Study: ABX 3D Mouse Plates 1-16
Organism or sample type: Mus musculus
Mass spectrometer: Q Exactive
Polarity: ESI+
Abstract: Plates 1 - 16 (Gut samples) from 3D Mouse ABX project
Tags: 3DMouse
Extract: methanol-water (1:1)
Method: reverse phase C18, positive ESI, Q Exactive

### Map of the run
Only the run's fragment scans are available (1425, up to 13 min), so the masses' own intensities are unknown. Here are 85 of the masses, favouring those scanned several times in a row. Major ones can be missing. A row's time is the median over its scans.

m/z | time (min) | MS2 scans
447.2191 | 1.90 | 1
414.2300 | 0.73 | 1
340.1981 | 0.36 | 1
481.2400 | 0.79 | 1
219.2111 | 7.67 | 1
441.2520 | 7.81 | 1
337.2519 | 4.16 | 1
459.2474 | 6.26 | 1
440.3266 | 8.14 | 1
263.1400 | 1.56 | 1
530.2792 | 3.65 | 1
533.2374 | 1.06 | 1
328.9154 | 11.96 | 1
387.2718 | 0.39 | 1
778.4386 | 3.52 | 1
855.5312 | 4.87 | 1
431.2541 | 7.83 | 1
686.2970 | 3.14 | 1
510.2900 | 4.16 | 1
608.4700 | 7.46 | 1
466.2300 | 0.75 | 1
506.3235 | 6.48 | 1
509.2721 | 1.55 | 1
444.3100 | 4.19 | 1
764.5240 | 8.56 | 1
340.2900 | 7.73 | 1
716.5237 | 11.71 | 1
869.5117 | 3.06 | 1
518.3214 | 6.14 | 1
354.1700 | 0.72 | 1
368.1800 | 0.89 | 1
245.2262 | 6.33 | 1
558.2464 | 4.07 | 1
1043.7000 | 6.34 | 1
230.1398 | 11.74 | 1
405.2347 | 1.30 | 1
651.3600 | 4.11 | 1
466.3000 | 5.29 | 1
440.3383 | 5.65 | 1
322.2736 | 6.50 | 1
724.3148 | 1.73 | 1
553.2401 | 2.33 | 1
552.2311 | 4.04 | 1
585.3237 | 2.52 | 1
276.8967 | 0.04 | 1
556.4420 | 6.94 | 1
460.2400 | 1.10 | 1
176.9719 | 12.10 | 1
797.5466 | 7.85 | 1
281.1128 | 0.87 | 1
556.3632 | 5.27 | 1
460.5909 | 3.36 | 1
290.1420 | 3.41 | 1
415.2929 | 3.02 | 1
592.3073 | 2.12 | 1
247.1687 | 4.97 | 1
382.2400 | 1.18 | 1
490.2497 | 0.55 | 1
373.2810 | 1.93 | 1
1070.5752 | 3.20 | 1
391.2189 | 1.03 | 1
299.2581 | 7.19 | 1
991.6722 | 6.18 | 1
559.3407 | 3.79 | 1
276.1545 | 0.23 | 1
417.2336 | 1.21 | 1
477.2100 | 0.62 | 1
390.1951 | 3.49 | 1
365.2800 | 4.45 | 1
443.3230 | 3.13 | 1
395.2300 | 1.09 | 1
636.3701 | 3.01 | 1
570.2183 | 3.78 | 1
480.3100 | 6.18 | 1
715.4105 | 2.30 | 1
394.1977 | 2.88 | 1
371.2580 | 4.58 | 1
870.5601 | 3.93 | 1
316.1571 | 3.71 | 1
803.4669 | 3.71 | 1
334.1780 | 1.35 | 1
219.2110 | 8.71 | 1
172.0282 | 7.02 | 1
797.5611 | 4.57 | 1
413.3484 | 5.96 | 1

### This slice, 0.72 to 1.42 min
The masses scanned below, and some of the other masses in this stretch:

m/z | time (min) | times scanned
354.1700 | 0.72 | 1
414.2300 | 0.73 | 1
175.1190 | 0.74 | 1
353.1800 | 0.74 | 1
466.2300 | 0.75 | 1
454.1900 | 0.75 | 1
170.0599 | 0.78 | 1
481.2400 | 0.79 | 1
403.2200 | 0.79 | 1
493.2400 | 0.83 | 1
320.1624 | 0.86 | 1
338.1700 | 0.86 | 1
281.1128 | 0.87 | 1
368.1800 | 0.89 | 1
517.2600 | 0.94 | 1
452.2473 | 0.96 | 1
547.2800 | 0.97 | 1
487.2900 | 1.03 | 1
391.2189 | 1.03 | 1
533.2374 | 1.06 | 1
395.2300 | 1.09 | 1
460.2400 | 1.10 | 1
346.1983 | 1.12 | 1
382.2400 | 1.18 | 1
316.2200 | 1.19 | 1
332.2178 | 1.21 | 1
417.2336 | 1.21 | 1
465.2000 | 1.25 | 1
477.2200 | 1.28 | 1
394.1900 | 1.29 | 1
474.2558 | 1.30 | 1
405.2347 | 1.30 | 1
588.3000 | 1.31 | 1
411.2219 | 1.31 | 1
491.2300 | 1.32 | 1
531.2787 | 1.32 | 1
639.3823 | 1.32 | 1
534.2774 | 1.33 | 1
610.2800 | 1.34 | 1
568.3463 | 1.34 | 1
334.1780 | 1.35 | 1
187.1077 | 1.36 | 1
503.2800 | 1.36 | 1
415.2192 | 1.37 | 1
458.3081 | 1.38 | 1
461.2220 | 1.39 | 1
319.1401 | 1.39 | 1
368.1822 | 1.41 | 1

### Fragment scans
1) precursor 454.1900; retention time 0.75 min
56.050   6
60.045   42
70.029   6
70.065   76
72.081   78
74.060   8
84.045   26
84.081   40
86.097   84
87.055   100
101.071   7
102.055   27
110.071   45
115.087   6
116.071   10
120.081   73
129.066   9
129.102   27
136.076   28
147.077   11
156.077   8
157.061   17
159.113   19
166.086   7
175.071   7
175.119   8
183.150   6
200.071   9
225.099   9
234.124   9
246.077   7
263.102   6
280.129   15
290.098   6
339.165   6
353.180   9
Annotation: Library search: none. Candidate ion formulas, none certain: C23H28N5O3S+ 0.13. Low-mass fragments fit 159.113 C7H15N2O2+, 157.061 C6H9N2O3+, 147.077 C5H11N2O3+, 136.076 C8H10NO+, 129.066 C5H9N2O2+, 120.081 C8H10N+, 116.071 C5H10NO2+, 115.087 C5H11N2O+, 110.071 C5H8N3+, 102.055 C4H8NO2+, 101.071 C4H9N2O+, 87.055 C3H7N2O+, 86.097 C5H12N+, 84.081 C5H10N+, 84.045 C4H6NO+, 74.060 C3H8NO+, 72.081 C4H10N+, 70.065 C4H8N+, 70.029 C3H4NO+, 60.045 C2H6NO+, 56.050 C3H6N+. Commonly read as 136.076 (tyrosine immonium), 120.081 (phenylalanine immonium), 110.071 (histidine immonium), though other structures fit.

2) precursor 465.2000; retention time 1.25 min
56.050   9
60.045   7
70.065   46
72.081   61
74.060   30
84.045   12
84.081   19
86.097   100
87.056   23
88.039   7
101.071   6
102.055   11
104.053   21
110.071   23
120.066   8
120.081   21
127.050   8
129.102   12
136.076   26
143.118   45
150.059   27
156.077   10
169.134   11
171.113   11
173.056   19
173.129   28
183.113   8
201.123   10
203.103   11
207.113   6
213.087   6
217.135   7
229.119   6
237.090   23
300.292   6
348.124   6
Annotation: Ion C18H33N4O8S+, likely [M+H]+ of C18H32N4O8S; structure open. A better scan would help confirm this. (p = 0.86).
Chance of each structure for C18H32N4O8S [M+H]+: CSCCC(NC(=O)C(CCC(=O)O)NC(=O)C(NC(=O)C(N)CO)C(C)C)C(=O)O (in silico): 0.14; other: 0.86
Annotated peaks: m/z 348.124 C13H22N3O6S+; m/z 229.119 C10H17N2O4+; m/z 213.087 C9H13N2O4+; m/z 207.113 C11H15N2O2+; m/z 203.103 C8H15N2O4+; m/z 201.123 C9H17N2O3+; m/z 183.113 C9H15N2O2+; m/z 173.129 C8H17N2O2+; m/z 173.056 C6H9N2O4+; m/z 171.113 C8H15N2O2+; m/z 169.134 C9H17N2O+; m/z 156.077 C6H10N3O2+; m/z 150.059 C5H12NO2S+; m/z 143.118 C7H15N2O+; m/z 136.076 C8H10NO+; m/z 127.050 C5H7N2O2+; m/z 120.081 C8H10N+; m/z 120.066 C4H10NO3+; m/z 110.071 C5H8N3+; m/z 104.053 C4H10NS+; m/z 102.055 C4H8NO2+; m/z 101.071 C4H9N2O+; m/z 88.039 C3H6NO2+; m/z 87.056 C3H7N2O+; m/z 86.097 C5H12N+; m/z 84.081 C5H10N+; m/z 84.045 C4H6NO+; m/z 74.060 C3H8NO+; m/z 72.081 C4H10N+; m/z 70.065 C4H8N+; m/z 60.045 C2H6NO+; m/z 56.050 C3H6N+

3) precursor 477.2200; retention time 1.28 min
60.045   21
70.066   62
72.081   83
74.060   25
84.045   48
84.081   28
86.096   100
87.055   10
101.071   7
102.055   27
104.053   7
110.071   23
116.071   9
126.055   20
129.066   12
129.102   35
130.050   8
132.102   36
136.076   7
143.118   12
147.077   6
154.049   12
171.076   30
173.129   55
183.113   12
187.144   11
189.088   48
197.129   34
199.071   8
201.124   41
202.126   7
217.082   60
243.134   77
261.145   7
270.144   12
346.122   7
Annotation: Tentative composition C23H30N6NaO4+. This ion alone may not settle the call. (p = 0.54).
Annotated peaks: m/z 270.144 C12H20N3O4+; m/z 261.145 C10H18N6NaO+; m/z 243.134 C11H19N2O4+; m/z 217.082 C9H12N3NaO2+•; m/z 201.124 C9H17N2O3+; m/z 197.129 C10H17N2O2+; m/z 187.144 C9H19N2O2+; m/z 183.113 C9H15N2O2+; m/z 173.129 C8H17N2O2+; m/z 171.076 C7H11N2O3+; m/z 154.049 C7H8NO3+; m/z 147.077 C5H11N2O3+; m/z 143.118 C7H15N2O+; m/z 136.076 C8H10NO+; m/z 132.102 C6H14NO2+; m/z 130.050 C5H8NO3+; m/z 129.066 C5H9N2O2+; m/z 126.055 C6H8NO2+; m/z 116.071 C5H10NO2+; m/z 110.071 C5H8N3+; m/z 102.055 C4H8NO2+; m/z 101.071 C4H9N2O+; m/z 87.055 C3H7N2O+; m/z 86.096 C5H12N+; m/z 84.081 C5H10N+; m/z 84.045 C4H6NO+; m/z 74.060 C3H8NO+; m/z 72.081 C4H10N+; m/z 70.066 C4H8N+; m/z 60.045 C2H6NO+

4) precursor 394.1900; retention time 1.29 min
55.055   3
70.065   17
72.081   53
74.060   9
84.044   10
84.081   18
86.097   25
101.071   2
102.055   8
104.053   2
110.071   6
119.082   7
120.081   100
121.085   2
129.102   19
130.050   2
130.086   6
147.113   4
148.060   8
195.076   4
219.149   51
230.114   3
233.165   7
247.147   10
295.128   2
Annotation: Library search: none. No confident formula. Low-mass fragments fit 130.086 C6H12NO2+, 120.081 C8H10N+, 119.082 C4H11N2O2+, 110.071 C5H8N3+, 102.055 C4H8NO2+, 86.097 C5H12N+, 84.081 C5H10N+, 84.044 C4H6NO+, 74.060 C3H8NO+, 72.081 C4H10N+, 70.065 C4H8N+. Commonly read as 120.081 (phenylalanine immonium), 86.097 (leucine or isoleucine immonium), 84.081 (lysine or pipecolate immonium), though other structures fit.

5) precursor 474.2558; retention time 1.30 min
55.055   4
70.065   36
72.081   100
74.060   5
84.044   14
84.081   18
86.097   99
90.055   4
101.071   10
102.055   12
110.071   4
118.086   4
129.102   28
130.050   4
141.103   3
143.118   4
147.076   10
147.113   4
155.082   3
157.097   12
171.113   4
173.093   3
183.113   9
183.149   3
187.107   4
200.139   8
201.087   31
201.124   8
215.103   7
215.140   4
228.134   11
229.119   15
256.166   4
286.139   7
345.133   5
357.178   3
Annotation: Ion C20H36N5O8+, likely [M+H]+ of C20H35N5O8; structure open. (p = 0.75).
Annotated peaks: m/z 286.139 C12H20N3O5+; m/z 229.119 C10H17N2O4+; m/z 228.134 C10H18N3O3+; m/z 215.103 C9H15N2O4+; m/z 201.124 C9H17N2O3+; m/z 201.087 C8H13N2O4+; m/z 200.139 C9H18N3O2+; m/z 183.113 C9H15N2O2+; m/z 171.113 C8H15N2O2+; m/z 157.097 C7H13N2O2+; m/z 147.113 C6H15N2O2+; m/z 147.076 C5H11N2O3+; m/z 143.118 C7H15N2O+; m/z 130.050 C5H8NO3+; m/z 102.055 C4H8NO2+; m/z 101.071 C4H9N2O+; m/z 86.097 C5H12N+; m/z 84.081 C5H10N+; m/z 84.044 C4H6NO+; m/z 74.060 C3H8NO+; m/z 72.081 C4H10N+; m/z 70.065 C4H8N+

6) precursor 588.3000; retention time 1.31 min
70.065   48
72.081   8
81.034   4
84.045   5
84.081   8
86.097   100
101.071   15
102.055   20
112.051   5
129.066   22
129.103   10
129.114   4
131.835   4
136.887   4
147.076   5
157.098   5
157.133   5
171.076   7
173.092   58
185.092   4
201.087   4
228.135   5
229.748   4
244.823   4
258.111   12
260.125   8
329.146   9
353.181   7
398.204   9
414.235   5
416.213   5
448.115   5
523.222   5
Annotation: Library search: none. No confident formula. Low-mass fragments fit 173.092 C7H13N2O3+, 171.076 C7H11N2O3+, 129.066 C5H9N2O2+, 112.051 C4H6N3O+, 102.055 C4H8NO2+, 101.071 C4H9N2O+, 86.097 C5H12N+, 84.081 C5H10N+, 84.045 C4H6NO+, 72.081 C4H10N+, 70.065 C4H8N+. Commonly read as 86.097 (leucine or isoleucine immonium), 70.065 (proline immonium), though other structures fit.

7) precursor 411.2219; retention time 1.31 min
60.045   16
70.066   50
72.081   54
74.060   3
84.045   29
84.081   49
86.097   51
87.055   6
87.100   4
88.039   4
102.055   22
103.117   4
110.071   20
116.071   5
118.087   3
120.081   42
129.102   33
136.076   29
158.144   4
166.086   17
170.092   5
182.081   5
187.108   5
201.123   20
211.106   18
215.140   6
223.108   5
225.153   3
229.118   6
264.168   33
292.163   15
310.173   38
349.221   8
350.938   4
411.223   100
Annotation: Ion C17H32N4NaO6+, likely [M+Na]+ of C17H32N4O6; structure open. A better scan would help confirm this. (p = 0.90).
Annotated peaks: m/z 411.223 precursor; m/z 349.221 C16H30N4NaO3+ (loss of CH2O3); m/z 310.173 C13H25N3NaO4+; m/z 292.163 C13H23N3NaO3+; m/z 264.168 C12H23N3NaO2+; m/z 229.118 C10H17N2O4+; m/z 223.108 C11H15N2O3+; m/z 211.106 C8H16N2NaO3+; m/z 201.123 C9H17N2O3+; m/z 187.108 C8H15N2O3+; m/z 182.081 C9H12NO3+; m/z 170.092 C7H12N3O2+; m/z 166.086 C9H12NO2+; m/z 136.076 C8H10NO+; m/z 120.081 C8H10N+; m/z 118.087 C5H12NO2+; m/z 116.071 C5H10NO2+; m/z 110.071 C5H8N3+; m/z 102.055 C4H8NO2+; m/z 88.039 C3H6NO2+; m/z 87.055 C3H7N2O+; m/z 86.097 C5H12N+; m/z 84.081 C5H10N+; m/z 84.045 C4H6NO+; m/z 74.060 C3H8NO+; m/z 72.081 C4H10N+; m/z 70.066 C4H8N+; m/z 60.045 C2H6NO+

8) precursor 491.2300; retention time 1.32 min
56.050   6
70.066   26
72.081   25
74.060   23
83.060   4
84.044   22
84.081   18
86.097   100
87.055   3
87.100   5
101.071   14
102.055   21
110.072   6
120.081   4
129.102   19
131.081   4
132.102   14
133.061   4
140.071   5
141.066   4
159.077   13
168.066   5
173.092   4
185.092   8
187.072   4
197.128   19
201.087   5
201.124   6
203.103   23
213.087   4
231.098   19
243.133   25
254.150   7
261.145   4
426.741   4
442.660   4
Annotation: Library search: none. No confident formula. Low-mass fragments fit 159.077 C6H11N2O3+, 140.071 C7H10NO2+, 132.102 C6H14NO2+, 110.072 C5H8N3+, 102.055 C4H8NO2+, 101.071 C4H9N2O+, 86.097 C5H12N+, 84.081 C5H10N+, 84.044 C4H6NO+, 74.060 C3H8NO+, 72.081 C4H10N+, 70.066 C4H8N+, 56.050 C3H6N+. Commonly read as 86.097 (leucine or isoleucine immonium), 84.081 (lysine or pipecolate immonium), 84.044 (glutamate or glutamine fragment), though other structures fit.

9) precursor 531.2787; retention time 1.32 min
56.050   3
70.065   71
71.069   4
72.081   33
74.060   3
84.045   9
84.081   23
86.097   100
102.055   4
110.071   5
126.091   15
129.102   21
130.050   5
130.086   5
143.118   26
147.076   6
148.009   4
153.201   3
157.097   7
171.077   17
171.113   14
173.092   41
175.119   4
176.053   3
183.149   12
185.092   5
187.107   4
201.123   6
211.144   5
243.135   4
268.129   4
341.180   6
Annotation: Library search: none. No confident formula. Low-mass fragments fit 173.092 C7H13N2O3+, 171.077 C7H11N2O3+, 157.097 C7H13N2O2+, 147.076 C5H11N2O3+, 130.050 C5H8NO3+, 126.091 C7H12NO+, 86.097 C5H12N+, 84.081 C5H10N+, 84.045 C4H6NO+, 72.081 C4H10N+, 70.065 C4H8N+. Commonly read as 86.097 (leucine or isoleucine immonium), 84.081 (lysine or pipecolate immonium), 70.065 (proline immonium), though other structures fit.

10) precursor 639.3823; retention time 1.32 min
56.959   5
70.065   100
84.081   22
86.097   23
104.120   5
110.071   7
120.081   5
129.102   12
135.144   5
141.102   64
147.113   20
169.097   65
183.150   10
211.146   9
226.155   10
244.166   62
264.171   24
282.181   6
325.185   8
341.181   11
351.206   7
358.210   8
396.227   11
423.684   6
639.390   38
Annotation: Tentatively CC(C)CC(NC(=O)C1CCCN1C(=O)C(C)N)C(=O)NC(CC(N)=O)C(=O)N1CCCC1C(=O)NC(CCCCN)C(=O)O or a related isomer (C29H50N8O8, [M+H]+). (p = 0.52).
Chance of each structure for C29H50N8O8 [M+H]+: CC(C)CC(NC(=O)C1CCCN1C(=O)C(C)N)C(=O)NC(CC(N)=O)C(=O)N1CCCC1C(=O)NC(CCCCN)C(=O)O: 0.28; other: 0.72
Annotated peaks: m/z 639.390 precursor; m/z 396.227 C20H32N2O6+•; m/z 282.181 C14H24N3O3+; m/z 264.171 C14H22N3O2+; m/z 244.166 C11H22N3O3+; m/z 226.155 C11H20N3O2+; m/z 183.150 C10H19N2O+; m/z 169.097 C8H13N2O2+; m/z 147.113 C6H15N2O2+; m/z 141.102 C7H13N2O+; m/z 120.081 C8H10N+; m/z 110.071 C5H8N3+; m/z 86.097 C5H12N+; m/z 84.081 C5H10N+; m/z 70.065 C4H8N+

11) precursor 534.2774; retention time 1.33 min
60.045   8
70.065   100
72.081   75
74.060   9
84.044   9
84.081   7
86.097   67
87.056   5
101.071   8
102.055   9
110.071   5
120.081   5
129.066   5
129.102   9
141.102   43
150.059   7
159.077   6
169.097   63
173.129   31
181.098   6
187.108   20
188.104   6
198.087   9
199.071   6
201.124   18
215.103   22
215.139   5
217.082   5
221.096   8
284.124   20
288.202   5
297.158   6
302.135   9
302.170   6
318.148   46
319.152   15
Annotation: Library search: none. No confident formula. Low-mass fragments fit 173.129 C8H17N2O2+, 169.097 C8H13N2O2+, 159.077 C6H11N2O3+, 141.102 C7H13N2O+, 129.066 C5H9N2O2+, 120.081 C8H10N+, 110.071 C5H8N3+, 102.055 C4H8NO2+, 101.071 C4H9N2O+, 87.056 C3H7N2O+, 86.097 C5H12N+, 84.081 C5H10N+, 84.044 C4H6NO+, 74.060 C3H8NO+, 72.081 C4H10N+, 70.065 C4H8N+, 60.045 C2H6NO+. Commonly read as 86.097 (leucine or isoleucine immonium), 70.065 (proline immonium), though other structures fit.

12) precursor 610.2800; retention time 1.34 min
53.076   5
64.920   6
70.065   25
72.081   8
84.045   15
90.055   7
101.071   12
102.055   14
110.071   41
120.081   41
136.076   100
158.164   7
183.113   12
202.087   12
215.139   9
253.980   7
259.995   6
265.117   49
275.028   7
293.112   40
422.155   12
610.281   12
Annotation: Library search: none. No confident formula. Low-mass fragments fit 136.076 C8H10NO+, 120.081 C8H10N+, 110.071 C5H8N3+, 102.055 C4H8NO2+, 101.071 C4H9N2O+, 90.055 C3H8NO2+, 84.045 C4H6NO+, 72.081 C4H10N+, 70.065 C4H8N+. Commonly read as 136.076 (tyrosine immonium), 120.081 (phenylalanine immonium), 110.071 (histidine immonium), though other structures fit.

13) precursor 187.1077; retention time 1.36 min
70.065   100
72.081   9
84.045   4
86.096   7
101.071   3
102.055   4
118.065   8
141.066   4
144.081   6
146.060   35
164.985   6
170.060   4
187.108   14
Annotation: Tentatively H-pro-ala-oh, CC(NC(=O)C1CCCN1)C(=O)O or a related isomer (C8H14N2O3, [M+H]+). (p = 0.62). Likely class: Carboxylic acids and derivatives.
Annotated peaks: m/z 187.108 precursor; m/z 102.055 C4H8NO2+ (loss of C4H7NO); m/z 86.096 C5H12N+; m/z 84.045 C4H6NO+; m/z 72.081 C4H10N+; m/z 70.065 C4H8N+

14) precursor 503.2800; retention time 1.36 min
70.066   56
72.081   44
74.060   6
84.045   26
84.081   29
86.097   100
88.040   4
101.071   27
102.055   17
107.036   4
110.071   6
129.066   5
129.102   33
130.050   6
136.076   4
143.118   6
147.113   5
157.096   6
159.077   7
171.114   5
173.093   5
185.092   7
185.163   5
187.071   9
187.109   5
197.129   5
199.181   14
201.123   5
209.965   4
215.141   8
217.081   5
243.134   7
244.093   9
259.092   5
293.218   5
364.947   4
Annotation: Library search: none. No confident formula. Low-mass fragments fit 159.077 C6H11N2O3+, 143.118 C7H15N2O+, 130.050 C5H8NO3+, 110.071 C5H8N3+, 102.055 C4H8NO2+, 101.071 C4H9N2O+, 86.097 C5H12N+, 84.081 C5H10N+, 84.045 C4H6NO+, 74.060 C3H8NO+, 72.081 C4H10N+, 70.066 C4H8N+. Commonly read as 86.097 (leucine or isoleucine immonium), 84.081 (lysine or pipecolate immonium), 84.045 (glutamate or glutamine fragment), though other structures fit.

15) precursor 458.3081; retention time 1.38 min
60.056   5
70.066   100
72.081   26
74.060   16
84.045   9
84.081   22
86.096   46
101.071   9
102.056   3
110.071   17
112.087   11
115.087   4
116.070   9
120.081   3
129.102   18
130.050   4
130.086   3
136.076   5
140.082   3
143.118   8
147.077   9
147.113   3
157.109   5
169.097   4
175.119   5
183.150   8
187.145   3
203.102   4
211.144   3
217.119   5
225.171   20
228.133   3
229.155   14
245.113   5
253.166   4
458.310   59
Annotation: Ion C20H40N7O5+, likely [M+H]+ of C20H39N7O5; structure open. (p = 0.90). Likely class: Polypeptides. A better scan would help confirm this.
Annotated peaks: m/z 458.310 precursor; m/z 245.113 C10H17N2O5+; m/z 229.155 C11H21N2O3+; m/z 225.171 C11H21N4O+; m/z 217.119 C9H17N2O4+; m/z 183.150 C10H19N2O+; m/z 175.119 C6H15N4O2+; m/z 157.109 C6H13N4O+; m/z 147.077 C5H11N2O3+; m/z 143.118 C7H15N2O+; m/z 136.076 C8H10NO+; m/z 130.050 C5H8NO3+; m/z 116.070 C5H10NO2+; m/z 115.087 C5H11N2O+; m/z 112.087 C5H10N3+; m/z 110.071 C5H8N3+; m/z 101.071 C4H9N2O+; m/z 86.096 C5H12N+; m/z 84.081 C5H10N+; m/z 84.045 C4H6NO+; m/z 74.060 C3H8NO+; m/z 72.081 C4H10N+; m/z 70.066 C4H8N+

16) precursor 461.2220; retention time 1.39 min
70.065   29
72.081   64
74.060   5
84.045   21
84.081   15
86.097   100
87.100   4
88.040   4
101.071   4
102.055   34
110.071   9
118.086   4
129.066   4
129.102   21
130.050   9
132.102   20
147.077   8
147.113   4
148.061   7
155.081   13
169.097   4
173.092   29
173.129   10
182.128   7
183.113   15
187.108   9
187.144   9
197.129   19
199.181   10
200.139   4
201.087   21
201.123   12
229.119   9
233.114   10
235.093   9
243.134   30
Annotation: Tentative composition C19H33N4O9+. A better scan would help confirm this. (p = 0.74).
Annotated peaks: m/z 243.134 C11H19N2O4+; m/z 235.093 C8H15N2O6+; m/z 233.114 C9H17N2O5+; m/z 229.119 C10H17N2O4+; m/z 201.123 C9H17N2O3+; m/z 201.087 C8H13N2O4+; m/z 199.181 C11H23N2O+; m/z 197.129 C10H17N2O2+; m/z 187.144 C9H19N2O2+; m/z 187.108 C8H15N2O3+; m/z 183.113 C9H15N2O2+; m/z 182.128 C9H16N3O+; m/z 173.129 C8H17N2O2+; m/z 173.092 C7H13N2O3+; m/z 169.097 C8H13N2O2+; m/z 155.081 C7H11N2O2+; m/z 148.061 C5H10NO4+; m/z 147.113 C6H15N2O2+; m/z 147.077 C5H11N2O3+; m/z 132.102 C6H14NO2+; m/z 130.050 C5H8NO3+; m/z 129.066 C5H9N2O2+; m/z 118.086 C5H12NO2+; m/z 110.071 C5H8N3+; m/z 102.055 C4H8NO2+; m/z 101.071 C4H9N2O+; m/z 88.040 C3H6NO2+; m/z 86.097 C5H12N+; m/z 84.081 C5H10N+; m/z 84.045 C4H6NO+; m/z 74.060 C3H8NO+; m/z 72.081 C4H10N+; m/z 70.065 C4H8N+

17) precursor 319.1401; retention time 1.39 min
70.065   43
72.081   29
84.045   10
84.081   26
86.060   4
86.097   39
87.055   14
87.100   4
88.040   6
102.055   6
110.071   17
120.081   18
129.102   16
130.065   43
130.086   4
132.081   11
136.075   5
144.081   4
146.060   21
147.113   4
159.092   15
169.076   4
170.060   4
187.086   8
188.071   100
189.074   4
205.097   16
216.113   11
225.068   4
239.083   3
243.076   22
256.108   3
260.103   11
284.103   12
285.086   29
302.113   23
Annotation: Likely Asn-Trp, NC(=O)CC(N)C(=O)NC(Cc1c[nH]c2ccccc12)C(=O)O or a close isomer (C15H18N4O4, [M+H]+). (p = 0.74).
Annotated peaks: m/z 302.113 C15H16N3O4+ (loss of NH3); m/z 284.103 C15H14N3O3+ (loss of H2O + NH3); m/z 260.103 C13H14N3O3+ (loss of C2H5NO); m/z 216.113 C12H14N3O+; m/z 205.097 C11H13N2O2+; m/z 188.071 C11H10NO2+; m/z 187.086 C11H11N2O+; m/z 170.060 C11H8NO+; m/z 169.076 C11H9N2+; m/z 159.092 C10H11N2+; m/z 146.060 C9H8NO+; m/z 144.081 C10H10N+; m/z 136.075 C8H10NO+; m/z 132.081 C9H10N+; m/z 130.065 C9H8N+; m/z 120.081 C8H10N+; m/z 110.071 C5H8N3+; m/z 102.055 C4H8NO2+; m/z 88.040 C3H6NO2+; m/z 87.055 C3H7N2O+; m/z 86.097 C5H12N+; m/z 84.081 C5H10N+; m/z 84.045 C4H6NO+; m/z 72.081 C4H10N+; m/z 70.065 C4H8N+

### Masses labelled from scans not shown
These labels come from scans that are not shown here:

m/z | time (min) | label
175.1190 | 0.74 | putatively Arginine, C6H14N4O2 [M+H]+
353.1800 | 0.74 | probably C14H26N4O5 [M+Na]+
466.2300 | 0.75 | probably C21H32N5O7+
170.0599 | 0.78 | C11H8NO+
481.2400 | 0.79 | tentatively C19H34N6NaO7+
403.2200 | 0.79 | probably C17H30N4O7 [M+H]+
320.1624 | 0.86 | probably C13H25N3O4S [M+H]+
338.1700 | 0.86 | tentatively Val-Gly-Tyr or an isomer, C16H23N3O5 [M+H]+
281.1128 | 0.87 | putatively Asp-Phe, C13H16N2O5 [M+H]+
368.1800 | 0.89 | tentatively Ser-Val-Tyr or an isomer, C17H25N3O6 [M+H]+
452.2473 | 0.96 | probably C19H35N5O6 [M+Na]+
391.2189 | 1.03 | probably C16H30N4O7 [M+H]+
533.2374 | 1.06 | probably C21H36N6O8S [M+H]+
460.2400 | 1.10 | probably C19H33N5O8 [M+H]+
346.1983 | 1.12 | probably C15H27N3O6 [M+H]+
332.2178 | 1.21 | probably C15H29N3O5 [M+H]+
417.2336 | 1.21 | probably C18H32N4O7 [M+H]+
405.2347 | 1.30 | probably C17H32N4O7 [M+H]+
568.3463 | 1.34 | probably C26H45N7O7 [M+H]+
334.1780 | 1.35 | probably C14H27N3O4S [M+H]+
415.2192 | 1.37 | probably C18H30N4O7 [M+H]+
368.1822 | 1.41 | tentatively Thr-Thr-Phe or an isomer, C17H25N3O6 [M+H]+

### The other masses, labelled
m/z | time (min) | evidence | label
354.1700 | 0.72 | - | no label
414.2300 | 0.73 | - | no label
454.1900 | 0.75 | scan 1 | no label
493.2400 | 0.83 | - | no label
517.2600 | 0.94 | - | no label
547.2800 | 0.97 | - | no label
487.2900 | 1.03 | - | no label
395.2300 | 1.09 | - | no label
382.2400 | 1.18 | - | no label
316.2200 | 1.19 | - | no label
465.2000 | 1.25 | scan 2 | probably C18H32N4O8S [M+H]+
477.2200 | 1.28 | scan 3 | tentatively C23H30N6NaO4+
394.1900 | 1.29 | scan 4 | no label
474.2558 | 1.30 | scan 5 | probably C20H35N5O8 [M+H]+
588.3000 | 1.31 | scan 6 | no label
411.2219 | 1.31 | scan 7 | probably C17H32N4O6 [M+Na]+
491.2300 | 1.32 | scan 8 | no label
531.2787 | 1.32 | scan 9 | no label
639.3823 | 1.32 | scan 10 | tentatively CC(C)CC(NC(=O)C1CCCN1C(=O)C(C)N)C(=O)NC(CC(N)=O)C(=O)N1CCCC1C(=O)NC(CCCCN)C(=O)O or an isomer, C29H50N8O8 [M+H]+
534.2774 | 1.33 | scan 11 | no label
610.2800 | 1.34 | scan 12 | no label
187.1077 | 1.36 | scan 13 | tentatively H-pro-ala-oh or an isomer, C8H14N2O3 [M+H]+
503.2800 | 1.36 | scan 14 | no label
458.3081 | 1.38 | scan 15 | probably C20H39N7O5 [M+H]+
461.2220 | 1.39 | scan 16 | tentatively C19H33N4O9+
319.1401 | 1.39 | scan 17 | likely Asn-Trp or an isomer, C15H18N4O4 [M+H]+